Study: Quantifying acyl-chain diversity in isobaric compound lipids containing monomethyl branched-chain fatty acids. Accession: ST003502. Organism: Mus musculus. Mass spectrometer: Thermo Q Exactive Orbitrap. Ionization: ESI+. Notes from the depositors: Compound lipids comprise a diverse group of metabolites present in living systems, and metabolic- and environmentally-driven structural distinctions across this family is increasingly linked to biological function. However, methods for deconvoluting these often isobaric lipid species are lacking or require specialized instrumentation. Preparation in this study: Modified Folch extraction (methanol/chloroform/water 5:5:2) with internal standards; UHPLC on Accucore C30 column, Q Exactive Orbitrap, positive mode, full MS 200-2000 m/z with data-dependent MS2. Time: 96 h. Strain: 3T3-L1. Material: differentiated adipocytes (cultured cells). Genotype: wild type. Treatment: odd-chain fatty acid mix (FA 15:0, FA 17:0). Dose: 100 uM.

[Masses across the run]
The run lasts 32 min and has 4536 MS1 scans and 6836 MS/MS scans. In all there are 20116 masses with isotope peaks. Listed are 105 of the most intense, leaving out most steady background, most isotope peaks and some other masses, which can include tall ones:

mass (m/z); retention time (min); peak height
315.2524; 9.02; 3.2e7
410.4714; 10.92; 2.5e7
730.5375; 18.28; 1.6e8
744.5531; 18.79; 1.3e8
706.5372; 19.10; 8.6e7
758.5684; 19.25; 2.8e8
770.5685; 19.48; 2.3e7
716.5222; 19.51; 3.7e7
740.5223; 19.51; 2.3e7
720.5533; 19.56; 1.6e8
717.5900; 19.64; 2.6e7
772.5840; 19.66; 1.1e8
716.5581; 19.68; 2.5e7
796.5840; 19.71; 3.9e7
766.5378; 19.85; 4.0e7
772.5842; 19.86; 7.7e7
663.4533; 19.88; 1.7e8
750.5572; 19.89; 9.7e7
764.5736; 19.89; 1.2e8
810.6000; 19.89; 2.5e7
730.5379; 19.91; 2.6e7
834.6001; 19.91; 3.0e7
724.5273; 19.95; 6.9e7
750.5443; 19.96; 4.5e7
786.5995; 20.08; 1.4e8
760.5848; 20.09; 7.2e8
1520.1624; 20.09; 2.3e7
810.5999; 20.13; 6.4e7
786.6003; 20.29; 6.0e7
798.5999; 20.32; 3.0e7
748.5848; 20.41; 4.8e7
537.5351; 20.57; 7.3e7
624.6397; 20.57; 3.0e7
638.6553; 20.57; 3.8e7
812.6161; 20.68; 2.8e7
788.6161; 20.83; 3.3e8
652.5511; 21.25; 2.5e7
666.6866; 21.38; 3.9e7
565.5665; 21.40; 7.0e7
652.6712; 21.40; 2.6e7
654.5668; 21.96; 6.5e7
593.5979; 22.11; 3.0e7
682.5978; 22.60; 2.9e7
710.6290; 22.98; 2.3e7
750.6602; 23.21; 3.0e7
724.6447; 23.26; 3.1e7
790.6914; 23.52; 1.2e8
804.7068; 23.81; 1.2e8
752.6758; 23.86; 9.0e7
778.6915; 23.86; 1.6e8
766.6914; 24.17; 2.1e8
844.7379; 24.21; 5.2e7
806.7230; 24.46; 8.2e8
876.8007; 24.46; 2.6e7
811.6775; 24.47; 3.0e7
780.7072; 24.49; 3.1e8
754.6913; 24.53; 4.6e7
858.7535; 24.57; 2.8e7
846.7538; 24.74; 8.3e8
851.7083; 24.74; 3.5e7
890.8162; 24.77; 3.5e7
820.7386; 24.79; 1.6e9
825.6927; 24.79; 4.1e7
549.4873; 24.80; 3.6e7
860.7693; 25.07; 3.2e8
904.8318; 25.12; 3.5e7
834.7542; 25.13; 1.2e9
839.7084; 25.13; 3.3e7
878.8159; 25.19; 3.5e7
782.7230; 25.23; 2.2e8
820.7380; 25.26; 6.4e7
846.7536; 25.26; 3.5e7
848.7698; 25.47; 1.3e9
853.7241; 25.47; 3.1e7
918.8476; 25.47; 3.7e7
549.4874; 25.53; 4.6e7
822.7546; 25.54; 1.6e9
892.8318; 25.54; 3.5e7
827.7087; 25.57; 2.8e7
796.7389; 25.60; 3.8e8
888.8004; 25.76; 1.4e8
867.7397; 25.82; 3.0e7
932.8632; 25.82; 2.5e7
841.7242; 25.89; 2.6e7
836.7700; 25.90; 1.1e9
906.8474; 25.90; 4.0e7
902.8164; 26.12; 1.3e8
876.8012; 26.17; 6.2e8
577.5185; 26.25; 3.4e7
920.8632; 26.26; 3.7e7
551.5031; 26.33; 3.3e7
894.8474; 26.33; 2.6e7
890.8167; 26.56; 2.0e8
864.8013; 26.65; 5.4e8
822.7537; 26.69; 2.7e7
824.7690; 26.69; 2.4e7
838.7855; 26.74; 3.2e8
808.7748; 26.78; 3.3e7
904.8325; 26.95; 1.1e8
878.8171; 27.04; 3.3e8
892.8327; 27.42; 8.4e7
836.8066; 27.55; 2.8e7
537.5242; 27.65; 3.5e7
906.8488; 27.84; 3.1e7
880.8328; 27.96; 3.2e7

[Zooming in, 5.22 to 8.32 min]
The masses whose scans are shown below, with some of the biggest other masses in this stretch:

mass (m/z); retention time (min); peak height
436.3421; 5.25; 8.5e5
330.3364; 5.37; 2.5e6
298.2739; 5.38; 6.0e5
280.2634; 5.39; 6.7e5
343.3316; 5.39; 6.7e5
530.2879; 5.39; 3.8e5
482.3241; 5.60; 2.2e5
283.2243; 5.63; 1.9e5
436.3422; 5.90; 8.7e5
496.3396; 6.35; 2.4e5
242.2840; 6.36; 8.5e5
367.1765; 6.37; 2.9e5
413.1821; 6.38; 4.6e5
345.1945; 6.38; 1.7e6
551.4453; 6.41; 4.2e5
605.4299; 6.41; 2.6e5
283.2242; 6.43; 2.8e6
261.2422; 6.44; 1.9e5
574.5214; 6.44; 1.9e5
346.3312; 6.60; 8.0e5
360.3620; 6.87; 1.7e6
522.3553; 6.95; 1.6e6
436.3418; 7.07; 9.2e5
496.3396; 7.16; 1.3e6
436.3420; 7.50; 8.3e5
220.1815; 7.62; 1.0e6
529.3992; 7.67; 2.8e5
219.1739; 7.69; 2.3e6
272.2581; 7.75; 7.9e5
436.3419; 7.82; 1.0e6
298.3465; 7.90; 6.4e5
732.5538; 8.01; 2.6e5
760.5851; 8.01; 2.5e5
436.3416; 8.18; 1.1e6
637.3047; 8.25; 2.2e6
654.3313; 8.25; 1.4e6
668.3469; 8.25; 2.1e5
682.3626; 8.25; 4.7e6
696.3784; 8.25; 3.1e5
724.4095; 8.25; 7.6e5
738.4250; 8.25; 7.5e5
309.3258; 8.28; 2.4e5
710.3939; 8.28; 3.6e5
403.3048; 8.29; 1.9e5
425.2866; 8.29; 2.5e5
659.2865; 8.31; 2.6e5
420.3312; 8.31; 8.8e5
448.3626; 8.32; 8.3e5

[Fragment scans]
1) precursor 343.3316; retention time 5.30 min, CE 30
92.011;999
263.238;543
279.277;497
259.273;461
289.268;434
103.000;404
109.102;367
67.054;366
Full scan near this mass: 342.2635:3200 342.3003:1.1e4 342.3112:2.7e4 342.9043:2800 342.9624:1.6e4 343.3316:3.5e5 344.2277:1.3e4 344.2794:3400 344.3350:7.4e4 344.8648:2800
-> Ion formula probably C20H43N2O2+. Some main peaks are unassigned, so the spectrum may be mixed.

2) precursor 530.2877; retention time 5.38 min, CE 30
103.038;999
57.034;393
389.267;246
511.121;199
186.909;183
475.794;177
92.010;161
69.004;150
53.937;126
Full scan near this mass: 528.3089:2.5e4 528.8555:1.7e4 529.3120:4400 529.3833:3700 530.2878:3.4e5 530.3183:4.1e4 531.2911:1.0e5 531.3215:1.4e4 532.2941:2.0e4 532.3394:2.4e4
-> Ion formula probably C26H45NO8P+. This scan alone may not settle the call. Confidence 0.72.
Peaks: m/z 57.034 C3H5O+; m/z 103.038 C4H7O3+; m/z 389.267 C24H37O4+ (C2H8NO4P lost)

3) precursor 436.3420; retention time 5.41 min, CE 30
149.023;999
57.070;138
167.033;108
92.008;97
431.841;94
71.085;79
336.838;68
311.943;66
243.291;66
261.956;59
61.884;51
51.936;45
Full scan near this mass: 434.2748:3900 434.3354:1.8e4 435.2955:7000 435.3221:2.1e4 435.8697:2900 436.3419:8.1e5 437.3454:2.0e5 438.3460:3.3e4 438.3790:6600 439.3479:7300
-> Fragments with one fitting formula: 71.085 C5H11+, 57.070 C4H9+.

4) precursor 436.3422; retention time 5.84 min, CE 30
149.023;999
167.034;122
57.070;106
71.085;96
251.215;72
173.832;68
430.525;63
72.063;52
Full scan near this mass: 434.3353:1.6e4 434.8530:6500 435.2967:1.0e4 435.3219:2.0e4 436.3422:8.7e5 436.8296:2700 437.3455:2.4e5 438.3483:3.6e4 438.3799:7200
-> Ion C26H46NO4+, likely [M+NH4]+ of C26H42O4; structure open. Confidence 0.91. Class: Benzene and substituted derivatives.
Peaks: m/z 57.070 C4H9+; m/z 71.085 C5H11+; m/z 149.023 C8H5O3+; m/z 167.034 C8H7O4+
Chance of each structure for C26H42O4 [M+NH4]+: Dinonyl phthalate, CCCCCCCCCOC(=O)c1ccccc1C(=O)OCCCCCCCCC (0.11); Octyl decyl phthalate, CCCCCCCCCCOC(=O)c1ccccc1C(=O)OCCCCCCCC (0.05); 1-O-heptyl 2-O-undecyl benzene-1,2-dicarboxylate, CCCCCCCCCCCOC(=O)c1ccccc1C(=O)OCCCCCCC (0.04); bis(2-ethylheptyl) benzene-1,2-dicarboxylate, CCCCCC(CC)COC(=O)c1ccccc1C(=O)OCC(CC)CCCCC (0.03); not listed (0.77)

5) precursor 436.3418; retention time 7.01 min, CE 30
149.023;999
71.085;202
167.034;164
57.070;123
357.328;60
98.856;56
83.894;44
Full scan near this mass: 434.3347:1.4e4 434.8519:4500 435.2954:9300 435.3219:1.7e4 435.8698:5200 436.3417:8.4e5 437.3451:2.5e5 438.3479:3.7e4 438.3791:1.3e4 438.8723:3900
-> Ion C26H46NO4+, likely [M+NH4]+ of C26H42O4; structure open. Confidence 0.92.
Peaks: m/z 57.070 C4H9+; m/z 71.085 C5H11+; m/z 149.023 C8H5O3+; m/z 167.034 C8H7O4+
Chance of each structure for C26H42O4 [M+NH4]+: Dinonyl phthalate, CCCCCCCCCOC(=O)c1ccccc1C(=O)OCCCCCCCCC (0.11); Octyl decyl phthalate, CCCCCCCCCCOC(=O)c1ccccc1C(=O)OCCCCCCCC (0.05); 1-O-heptyl 2-O-undecyl benzene-1,2-dicarboxylate, CCCCCCCCCCCOC(=O)c1ccccc1C(=O)OCCCCCCC (0.04); bis(2-ethylheptyl) benzene-1,2-dicarboxylate, CCCCCC(CC)COC(=O)c1ccccc1C(=O)OCC(CC)CCCCC (0.03); not listed (0.77)

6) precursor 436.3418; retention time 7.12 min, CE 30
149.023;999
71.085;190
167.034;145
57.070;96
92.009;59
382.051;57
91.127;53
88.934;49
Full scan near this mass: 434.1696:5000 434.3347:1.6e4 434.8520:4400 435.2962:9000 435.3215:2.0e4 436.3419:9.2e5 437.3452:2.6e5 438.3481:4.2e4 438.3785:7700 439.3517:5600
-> Ion C26H46NO4+, likely [M+NH4]+ of C26H42O4; structure open. Confidence 0.92.
Peaks: m/z 57.070 C4H9+; m/z 71.085 C5H11+; m/z 149.023 C8H5O3+; m/z 167.034 C8H7O4+
Chance of each structure for C26H42O4 [M+NH4]+: Dinonyl phthalate, CCCCCCCCCOC(=O)c1ccccc1C(=O)OCCCCCCCCC (0.11); Octyl decyl phthalate, CCCCCCCCCCOC(=O)c1ccccc1C(=O)OCCCCCCCC (0.05); 1-O-heptyl 2-O-undecyl benzene-1,2-dicarboxylate, CCCCCCCCCCCOC(=O)c1ccccc1C(=O)OCCCCCCC (0.04); bis(2-ethylheptyl) benzene-1,2-dicarboxylate, CCCCCC(CC)COC(=O)c1ccccc1C(=O)OCC(CC)CCCCC (0.03); not listed (0.77)

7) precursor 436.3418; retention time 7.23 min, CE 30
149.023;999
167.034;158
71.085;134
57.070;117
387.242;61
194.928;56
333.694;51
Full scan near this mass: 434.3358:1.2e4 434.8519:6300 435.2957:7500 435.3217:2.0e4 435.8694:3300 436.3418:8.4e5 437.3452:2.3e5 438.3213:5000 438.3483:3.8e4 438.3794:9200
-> Ion C26H46NO4+, likely [M+NH4]+ of C26H42O4; structure open. Confidence 0.92.
Peaks: m/z 57.070 C4H9+; m/z 71.085 C5H11+; m/z 149.023 C8H5O3+; m/z 167.034 C8H7O4+
Chance of each structure for C26H42O4 [M+NH4]+: Dinonyl phthalate, CCCCCCCCCOC(=O)c1ccccc1C(=O)OCCCCCCCCC (0.11); Octyl decyl phthalate, CCCCCCCCCCOC(=O)c1ccccc1C(=O)OCCCCCCCC (0.05); 1-O-heptyl 2-O-undecyl benzene-1,2-dicarboxylate, CCCCCCCCCCCOC(=O)c1ccccc1C(=O)OCCCCCCC (0.04); bis(2-ethylheptyl) benzene-1,2-dicarboxylate, CCCCCC(CC)COC(=O)c1ccccc1C(=O)OCC(CC)CCCCC (0.03); not listed (0.77)

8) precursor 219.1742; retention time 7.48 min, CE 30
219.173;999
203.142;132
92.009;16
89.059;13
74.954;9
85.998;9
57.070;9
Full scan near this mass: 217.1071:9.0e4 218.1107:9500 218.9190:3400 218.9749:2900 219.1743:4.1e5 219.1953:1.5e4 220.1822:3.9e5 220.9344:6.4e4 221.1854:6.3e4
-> Ion C15H23O+, likely [M+H]+ of C15H22O; structure open. Confidence 0.74.
Peaks: m/z 57.070 C4H9+ (C11H14O lost); m/z 203.142 C14H19O+ (CH4 lost); m/z 219.173 precursor
Chance of each structure: 3,5-Di-tert-butyl-4-hydroxybenzyl alcohol, CC(C)(C)c1cc(CO)cc(C(C)(C)C)c1O as [M+H-H2O]+ (0.18); 3,5-Di-tert-butylbenzaldehyde, CC(C)(C)c1cc(C=O)cc(C(C)(C)C)c1 as [M+H]+ (0.04); 1-tert-butyl-5-methoxy-2-methyl-3-prop-1-en-2-ylbenzene, C=C(C)c1cc(OC)cc(C(C)(C)C)c1C as [M+H]+ (0.03); not listed (0.75)

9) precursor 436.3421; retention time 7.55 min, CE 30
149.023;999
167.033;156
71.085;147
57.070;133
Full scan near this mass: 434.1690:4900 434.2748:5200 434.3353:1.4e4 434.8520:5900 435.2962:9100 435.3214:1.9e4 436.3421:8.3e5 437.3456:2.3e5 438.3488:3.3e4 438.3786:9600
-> Ion C26H46NO4+, likely [M+NH4]+ of C26H42O4; structure open. Confidence 0.93.
Peaks: m/z 57.070 C4H9+; m/z 71.085 C5H11+; m/z 149.023 C8H5O3+; m/z 167.033 C8H7O4+
Chance of each structure for C26H42O4 [M+NH4]+: Dinonyl phthalate, CCCCCCCCCOC(=O)c1ccccc1C(=O)OCCCCCCCCC (0.11); Octyl decyl phthalate, CCCCCCCCCCOC(=O)c1ccccc1C(=O)OCCCCCCCC (0.05); 1-O-heptyl 2-O-undecyl benzene-1,2-dicarboxylate, CCCCCCCCCCCOC(=O)c1ccccc1C(=O)OCCCCCCC (0.04); bis(2-ethylheptyl) benzene-1,2-dicarboxylate, CCCCCC(CC)COC(=O)c1ccccc1C(=O)OCC(CC)CCCCC (0.03); not listed (0.77)

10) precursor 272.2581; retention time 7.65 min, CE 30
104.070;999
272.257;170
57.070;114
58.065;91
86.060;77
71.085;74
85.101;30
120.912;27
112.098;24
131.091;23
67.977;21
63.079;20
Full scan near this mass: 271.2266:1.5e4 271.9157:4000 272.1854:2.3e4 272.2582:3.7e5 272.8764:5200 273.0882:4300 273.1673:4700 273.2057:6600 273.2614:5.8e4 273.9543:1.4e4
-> Likely 2-(Dodecyldimethylammonio)acetate, CCCCCCCCCCCC[N+](C)(C)CC(=O)[O-] or a close isomer (C16H33NO2, [M+H]+). Confidence 0.81. Class: Carboxylic acids and derivatives.
Peaks: m/z 57.070 C4H9+; m/z 58.065 C3H8N+; m/z 71.085 C5H11+; m/z 86.060 C4H8NO+ (C12H26O lost); m/z 104.070 C4H10NO2+ (C12H24 lost); m/z 272.257 precursor

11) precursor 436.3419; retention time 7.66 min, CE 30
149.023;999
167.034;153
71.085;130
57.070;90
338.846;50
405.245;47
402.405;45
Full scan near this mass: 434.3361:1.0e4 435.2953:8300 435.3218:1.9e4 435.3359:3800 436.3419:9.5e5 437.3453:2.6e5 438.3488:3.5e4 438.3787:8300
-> Ion C26H46NO4+, likely [M+NH4]+ of C26H42O4; structure open. Confidence 0.92.
Peaks: m/z 57.070 C4H9+; m/z 71.085 C5H11+; m/z 149.023 C8H5O3+; m/z 167.034 C8H7O4+
Chance of each structure for C26H42O4 [M+NH4]+: Dinonyl phthalate, CCCCCCCCCOC(=O)c1ccccc1C(=O)OCCCCCCCCC (0.11); Octyl decyl phthalate, CCCCCCCCCCOC(=O)c1ccccc1C(=O)OCCCCCCCC (0.05); 1-O-heptyl 2-O-undecyl benzene-1,2-dicarboxylate, CCCCCCCCCCCOC(=O)c1ccccc1C(=O)OCCCCCCC (0.04); bis(2-ethylheptyl) benzene-1,2-dicarboxylate, CCCCCC(CC)COC(=O)c1ccccc1C(=O)OCC(CC)CCCCC (0.03); not listed (0.77)

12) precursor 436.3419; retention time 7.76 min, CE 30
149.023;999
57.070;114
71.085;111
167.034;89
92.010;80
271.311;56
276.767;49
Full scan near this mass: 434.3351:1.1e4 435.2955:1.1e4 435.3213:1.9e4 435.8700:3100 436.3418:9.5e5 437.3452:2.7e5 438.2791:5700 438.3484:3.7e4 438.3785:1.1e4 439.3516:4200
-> Ion C26H46NO4+, likely [M+NH4]+ of C26H42O4; structure open. Confidence 0.91. Class: Benzene and substituted derivatives.
Peaks: m/z 57.070 C4H9+; m/z 71.085 C5H11+; m/z 149.023 C8H5O3+; m/z 167.034 C8H7O4+
Chance of each structure for C26H42O4 [M+NH4]+: Dinonyl phthalate, CCCCCCCCCOC(=O)c1ccccc1C(=O)OCCCCCCCCC (0.11); Octyl decyl phthalate, CCCCCCCCCCOC(=O)c1ccccc1C(=O)OCCCCCCCC (0.05); 1-O-heptyl 2-O-undecyl benzene-1,2-dicarboxylate, CCCCCCCCCCCOC(=O)c1ccccc1C(=O)OCCCCCCC (0.04); bis(2-ethylheptyl) benzene-1,2-dicarboxylate, CCCCCC(CC)COC(=O)c1ccccc1C(=O)OCC(CC)CCCCC (0.03); not listed (0.77)

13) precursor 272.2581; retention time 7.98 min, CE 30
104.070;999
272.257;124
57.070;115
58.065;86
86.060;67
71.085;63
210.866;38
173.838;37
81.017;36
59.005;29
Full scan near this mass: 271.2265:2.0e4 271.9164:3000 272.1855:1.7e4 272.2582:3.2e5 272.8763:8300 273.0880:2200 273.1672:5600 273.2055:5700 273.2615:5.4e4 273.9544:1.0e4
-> Likely 2-(Dodecyldimethylammonio)acetate, CCCCCCCCCCCC[N+](C)(C)CC(=O)[O-] or a close isomer (C16H33NO2, [M+H]+). Confidence 0.81.
Peaks: m/z 57.070 C4H9+; m/z 58.065 C3H8N+; m/z 71.085 C5H11+; m/z 86.060 C4H8NO+ (C12H26O lost); m/z 104.070 C4H10NO2+ (C12H24 lost); m/z 272.257 precursor

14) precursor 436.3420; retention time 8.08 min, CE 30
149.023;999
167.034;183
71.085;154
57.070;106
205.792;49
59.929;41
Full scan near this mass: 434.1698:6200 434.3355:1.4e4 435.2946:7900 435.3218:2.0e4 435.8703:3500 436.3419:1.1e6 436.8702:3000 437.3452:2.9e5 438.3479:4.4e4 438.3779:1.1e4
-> Ion C26H46NO4+, likely [M+NH4]+ of C26H42O4; structure open. Confidence 0.93.
Peaks: m/z 57.070 C4H9+; m/z 71.085 C5H11+; m/z 149.023 C8H5O3+; m/z 167.034 C8H7O4+
Chance of each structure for C26H42O4 [M+NH4]+: Dinonyl phthalate, CCCCCCCCCOC(=O)c1ccccc1C(=O)OCCCCCCCCC (0.11); Octyl decyl phthalate, CCCCCCCCCCOC(=O)c1ccccc1C(=O)OCCCCCCCC (0.05); 1-O-heptyl 2-O-undecyl benzene-1,2-dicarboxylate, CCCCCCCCCCCOC(=O)c1ccccc1C(=O)OCCCCCCC (0.04); bis(2-ethylheptyl) benzene-1,2-dicarboxylate, CCCCCC(CC)COC(=O)c1ccccc1C(=O)OCC(CC)CCCCC (0.03); not listed (0.77)

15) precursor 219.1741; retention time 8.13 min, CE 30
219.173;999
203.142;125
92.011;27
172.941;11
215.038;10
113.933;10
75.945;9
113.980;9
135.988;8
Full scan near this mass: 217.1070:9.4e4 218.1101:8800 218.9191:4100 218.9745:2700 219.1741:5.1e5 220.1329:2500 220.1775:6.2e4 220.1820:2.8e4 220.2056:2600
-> Ion formula probably C15H23O+. Confidence 0.80.
Peaks: m/z 203.142 C14H19O+ (CH4 lost); m/z 219.173 precursor

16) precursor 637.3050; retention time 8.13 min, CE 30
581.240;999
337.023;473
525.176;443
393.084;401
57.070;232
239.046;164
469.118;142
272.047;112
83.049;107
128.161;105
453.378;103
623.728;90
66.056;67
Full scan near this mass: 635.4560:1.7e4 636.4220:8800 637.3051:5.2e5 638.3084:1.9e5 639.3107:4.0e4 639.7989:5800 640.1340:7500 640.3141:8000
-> [M+H]+ of C33H50O8P2; best candidate, uncertain: CC(C)(C)c1ccc(OP2(=O)OCC3(CO2)COP(=O)(Oc2ccc(C(C)(C)C)cc2C(C)(C)C)OC3)c(C(C)(C)C)c1. Confidence 0.64.
Peaks: m/z 57.070 C4H9+; m/z 83.049 C5H7O+; m/z 239.046 C11H12O4P+; m/z 337.023 C11H15O8P2+; m/z 469.118 C21H27O8P2+ (C12H24 lost); m/z 581.240 C29H43O8P2+ (C4H8 lost)
Chance of each structure for C33H50O8P2 [M+H]+: CC(C)(C)c1ccc(OP2(=O)OCC3(CO2)COP(=O)(Oc2ccc(C(C)(C)C)cc2C(C)(C)C)OC3)c(C(C)(C)C)c1 (0.64); not listed (0.36)

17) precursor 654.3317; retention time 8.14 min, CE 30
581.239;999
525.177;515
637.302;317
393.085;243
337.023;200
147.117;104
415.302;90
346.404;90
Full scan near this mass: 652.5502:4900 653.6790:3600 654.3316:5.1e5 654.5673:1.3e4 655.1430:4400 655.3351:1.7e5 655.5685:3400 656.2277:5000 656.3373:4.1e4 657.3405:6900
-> Comes out with scan 16, and together they fit one molecule, C33H50O8P2, as [M+H]+ there and [M+NH4]+ here. [M+NH4]+ of C33H50O8P2; best candidate, uncertain: CC(C)(C)c1ccc(OP2(=O)OCC3(CO2)COP(=O)(Oc2ccc(C(C)(C)C)cc2C(C)(C)C)OC3)c(C(C)(C)C)c1. Confidence 0.65. Class: Organic phosphoric acids and derivatives.
Peaks: m/z 147.117 C11H15+; m/z 337.023 C11H15O8P2+; m/z 393.085 C15H23O8P2+; m/z 581.239 C29H43O8P2+ (C4H11N lost); m/z 637.302 C33H51O8P2+ (NH3 lost)
Chance of each structure for C33H50O8P2 [M+NH4]+: CC(C)(C)c1ccc(OP2(=O)OCC3(CO2)COP(=O)(Oc2ccc(C(C)(C)C)cc2C(C)(C)C)OC3)c(C(C)(C)C)c1 (0.65); not listed (0.35)

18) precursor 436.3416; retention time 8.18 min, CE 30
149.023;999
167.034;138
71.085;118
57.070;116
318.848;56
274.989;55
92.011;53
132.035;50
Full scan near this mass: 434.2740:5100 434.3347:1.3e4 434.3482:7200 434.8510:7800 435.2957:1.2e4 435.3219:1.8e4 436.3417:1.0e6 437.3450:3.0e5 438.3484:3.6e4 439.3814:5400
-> Ion C26H46NO4+, likely [M+NH4]+ of C26H42O4; structure open. Confidence 0.92.
Peaks: m/z 57.070 C4H9+; m/z 71.085 C5H11+; m/z 149.023 C8H5O3+; m/z 167.034 C8H7O4+
Chance of each structure for C26H42O4 [M+NH4]+: Dinonyl phthalate, CCCCCCCCCOC(=O)c1ccccc1C(=O)OCCCCCCCCC (0.11); Octyl decyl phthalate, CCCCCCCCCCOC(=O)c1ccccc1C(=O)OCCCCCCCC (0.05); 1-O-heptyl 2-O-undecyl benzene-1,2-dicarboxylate, CCCCCCCCCCCOC(=O)c1ccccc1C(=O)OCCCCCCC (0.04); bis(2-ethylheptyl) benzene-1,2-dicarboxylate, CCCCCC(CC)COC(=O)c1ccccc1C(=O)OCC(CC)CCCCC (0.03); not listed (0.77)

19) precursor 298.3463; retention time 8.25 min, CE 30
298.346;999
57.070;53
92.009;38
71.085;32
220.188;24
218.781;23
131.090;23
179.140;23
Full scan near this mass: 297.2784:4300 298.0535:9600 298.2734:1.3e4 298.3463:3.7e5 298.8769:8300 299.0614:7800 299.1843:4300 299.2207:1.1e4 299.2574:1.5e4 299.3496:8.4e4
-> Ion formula probably C20H44N+.

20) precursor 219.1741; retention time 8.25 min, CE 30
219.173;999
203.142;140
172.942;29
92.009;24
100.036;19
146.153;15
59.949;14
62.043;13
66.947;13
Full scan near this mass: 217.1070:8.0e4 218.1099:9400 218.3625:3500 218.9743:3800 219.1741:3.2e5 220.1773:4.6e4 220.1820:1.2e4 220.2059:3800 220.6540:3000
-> Ion formula probably C15H23O+. Confidence 0.79.
Peaks: m/z 203.142 C14H19O+ (CH4 lost); m/z 219.173 precursor

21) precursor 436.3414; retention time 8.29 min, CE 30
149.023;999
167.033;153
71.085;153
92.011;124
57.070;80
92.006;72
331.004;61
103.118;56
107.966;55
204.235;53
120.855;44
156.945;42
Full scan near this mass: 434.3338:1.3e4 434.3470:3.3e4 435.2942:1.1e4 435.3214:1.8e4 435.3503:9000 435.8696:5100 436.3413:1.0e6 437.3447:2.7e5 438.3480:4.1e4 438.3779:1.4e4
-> Ion C26H46NO4+, likely [M+NH4]+ of C26H42O4; structure open. Confidence 0.90. Class: Benzene and substituted derivatives.
Peaks: m/z 57.070 C4H9+; m/z 71.085 C5H11+; m/z 149.023 C8H5O3+; m/z 167.033 C8H7O4+
Chance of each structure for C26H42O4 [M+NH4]+: Dinonyl phthalate, CCCCCCCCCOC(=O)c1ccccc1C(=O)OCCCCCCCCC (0.11); Octyl decyl phthalate, CCCCCCCCCCOC(=O)c1ccccc1C(=O)OCCCCCCCC (0.05); 1-O-heptyl 2-O-undecyl benzene-1,2-dicarboxylate, CCCCCCCCCCCOC(=O)c1ccccc1C(=O)OCCCCCCC (0.04); bis(2-ethylheptyl) benzene-1,2-dicarboxylate, CCCCCC(CC)COC(=O)c1ccccc1C(=O)OCC(CC)CCCCC (0.03); not listed (0.77)

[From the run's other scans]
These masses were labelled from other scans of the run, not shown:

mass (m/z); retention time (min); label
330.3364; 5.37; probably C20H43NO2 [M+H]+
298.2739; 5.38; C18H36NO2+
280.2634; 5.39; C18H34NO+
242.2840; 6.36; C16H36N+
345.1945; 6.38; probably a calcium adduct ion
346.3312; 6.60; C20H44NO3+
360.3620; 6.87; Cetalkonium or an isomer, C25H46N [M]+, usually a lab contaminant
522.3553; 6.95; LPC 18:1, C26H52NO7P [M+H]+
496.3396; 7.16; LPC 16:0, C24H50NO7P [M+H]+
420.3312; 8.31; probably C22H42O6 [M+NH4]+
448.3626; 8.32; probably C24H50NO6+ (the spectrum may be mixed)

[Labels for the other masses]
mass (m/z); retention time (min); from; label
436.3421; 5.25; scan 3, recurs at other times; unlabelled (perhaps background, or a peak's tail)
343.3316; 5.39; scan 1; tentatively C20H43N2O2+ (the spectrum may be mixed)
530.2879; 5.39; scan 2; tentatively C26H45NO8P+
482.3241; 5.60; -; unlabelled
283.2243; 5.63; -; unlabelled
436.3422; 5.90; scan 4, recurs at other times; probably C26H42O4 [M+NH4]+ (perhaps background, or a peak's tail)
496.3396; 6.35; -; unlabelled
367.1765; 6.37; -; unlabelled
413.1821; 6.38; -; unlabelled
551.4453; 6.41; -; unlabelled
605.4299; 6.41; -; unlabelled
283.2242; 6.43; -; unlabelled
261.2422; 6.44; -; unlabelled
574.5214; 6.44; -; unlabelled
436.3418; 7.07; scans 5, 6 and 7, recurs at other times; probably C26H42O4 [M+NH4]+ (perhaps background, or a peak's tail)
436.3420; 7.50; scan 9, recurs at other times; probably C26H42O4 [M+NH4]+ (perhaps background, or a peak's tail)
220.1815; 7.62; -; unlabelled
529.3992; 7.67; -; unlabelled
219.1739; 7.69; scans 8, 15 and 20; probably C15H22O [M+H]+
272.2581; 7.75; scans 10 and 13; likely 2-(Dodecyldimethylammonio)acetate or an isomer, C16H33NO2 [M+H]+, usually a lab contaminant
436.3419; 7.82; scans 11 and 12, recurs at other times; probably C26H42O4 [M+NH4]+ (perhaps background, or a peak's tail)
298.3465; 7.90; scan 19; tentatively C20H44N+
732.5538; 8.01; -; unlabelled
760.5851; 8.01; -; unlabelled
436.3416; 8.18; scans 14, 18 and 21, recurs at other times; probably C26H42O4 [M+NH4]+ (perhaps background, or a peak's tail)
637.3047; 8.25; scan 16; tentatively CC(C)(C)c1ccc(OP2(=O)OCC3(CO2)COP(=O)(Oc2ccc(C(C)(C)C)cc2C(C)(C)C)OC3)c(C(C)(C)C)c1, C33H50O8P2 [M+H]+, usually a lab contaminant
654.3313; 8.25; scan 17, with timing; probably [M+NH4]+ of the molecule that gives 637.3047 (C33H50O8P2), usually a lab contaminant
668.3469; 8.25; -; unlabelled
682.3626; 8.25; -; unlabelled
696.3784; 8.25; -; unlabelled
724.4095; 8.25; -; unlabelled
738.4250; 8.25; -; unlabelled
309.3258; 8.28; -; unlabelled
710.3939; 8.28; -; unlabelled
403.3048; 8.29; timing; probably [M+H]+ of the molecule that gives 420.3312 (C22H42O6)
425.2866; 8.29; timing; probably [M+Na]+ of the molecule that gives 420.3312 (C22H42O6)
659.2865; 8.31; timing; probably [M+Na]+ of the molecule that gives 637.3047 (C33H50O8P2), usually a lab contaminant

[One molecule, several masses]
- At 8.25 min, 3 masses probably come from one molecule, tentatively CC(C)(C)c1ccc(OP2(=O)OCC3(CO2)COP(=O)(Oc2ccc(C(C)(C)C)cc2C(C)(C)C)OC3)c(C(C)(C)C)c1 (C33H50O8P2), usually a lab contaminant: 637.3047 [M+H]+, 659.2865 [M+Na]+ and 654.3313 [M+NH4]+.
- At 8.31 min, 3 masses probably come from one molecule, C22H42O6: 420.3312 [M+NH4]+, 403.3048 [M+H]+ and 425.2866 [M+Na]+.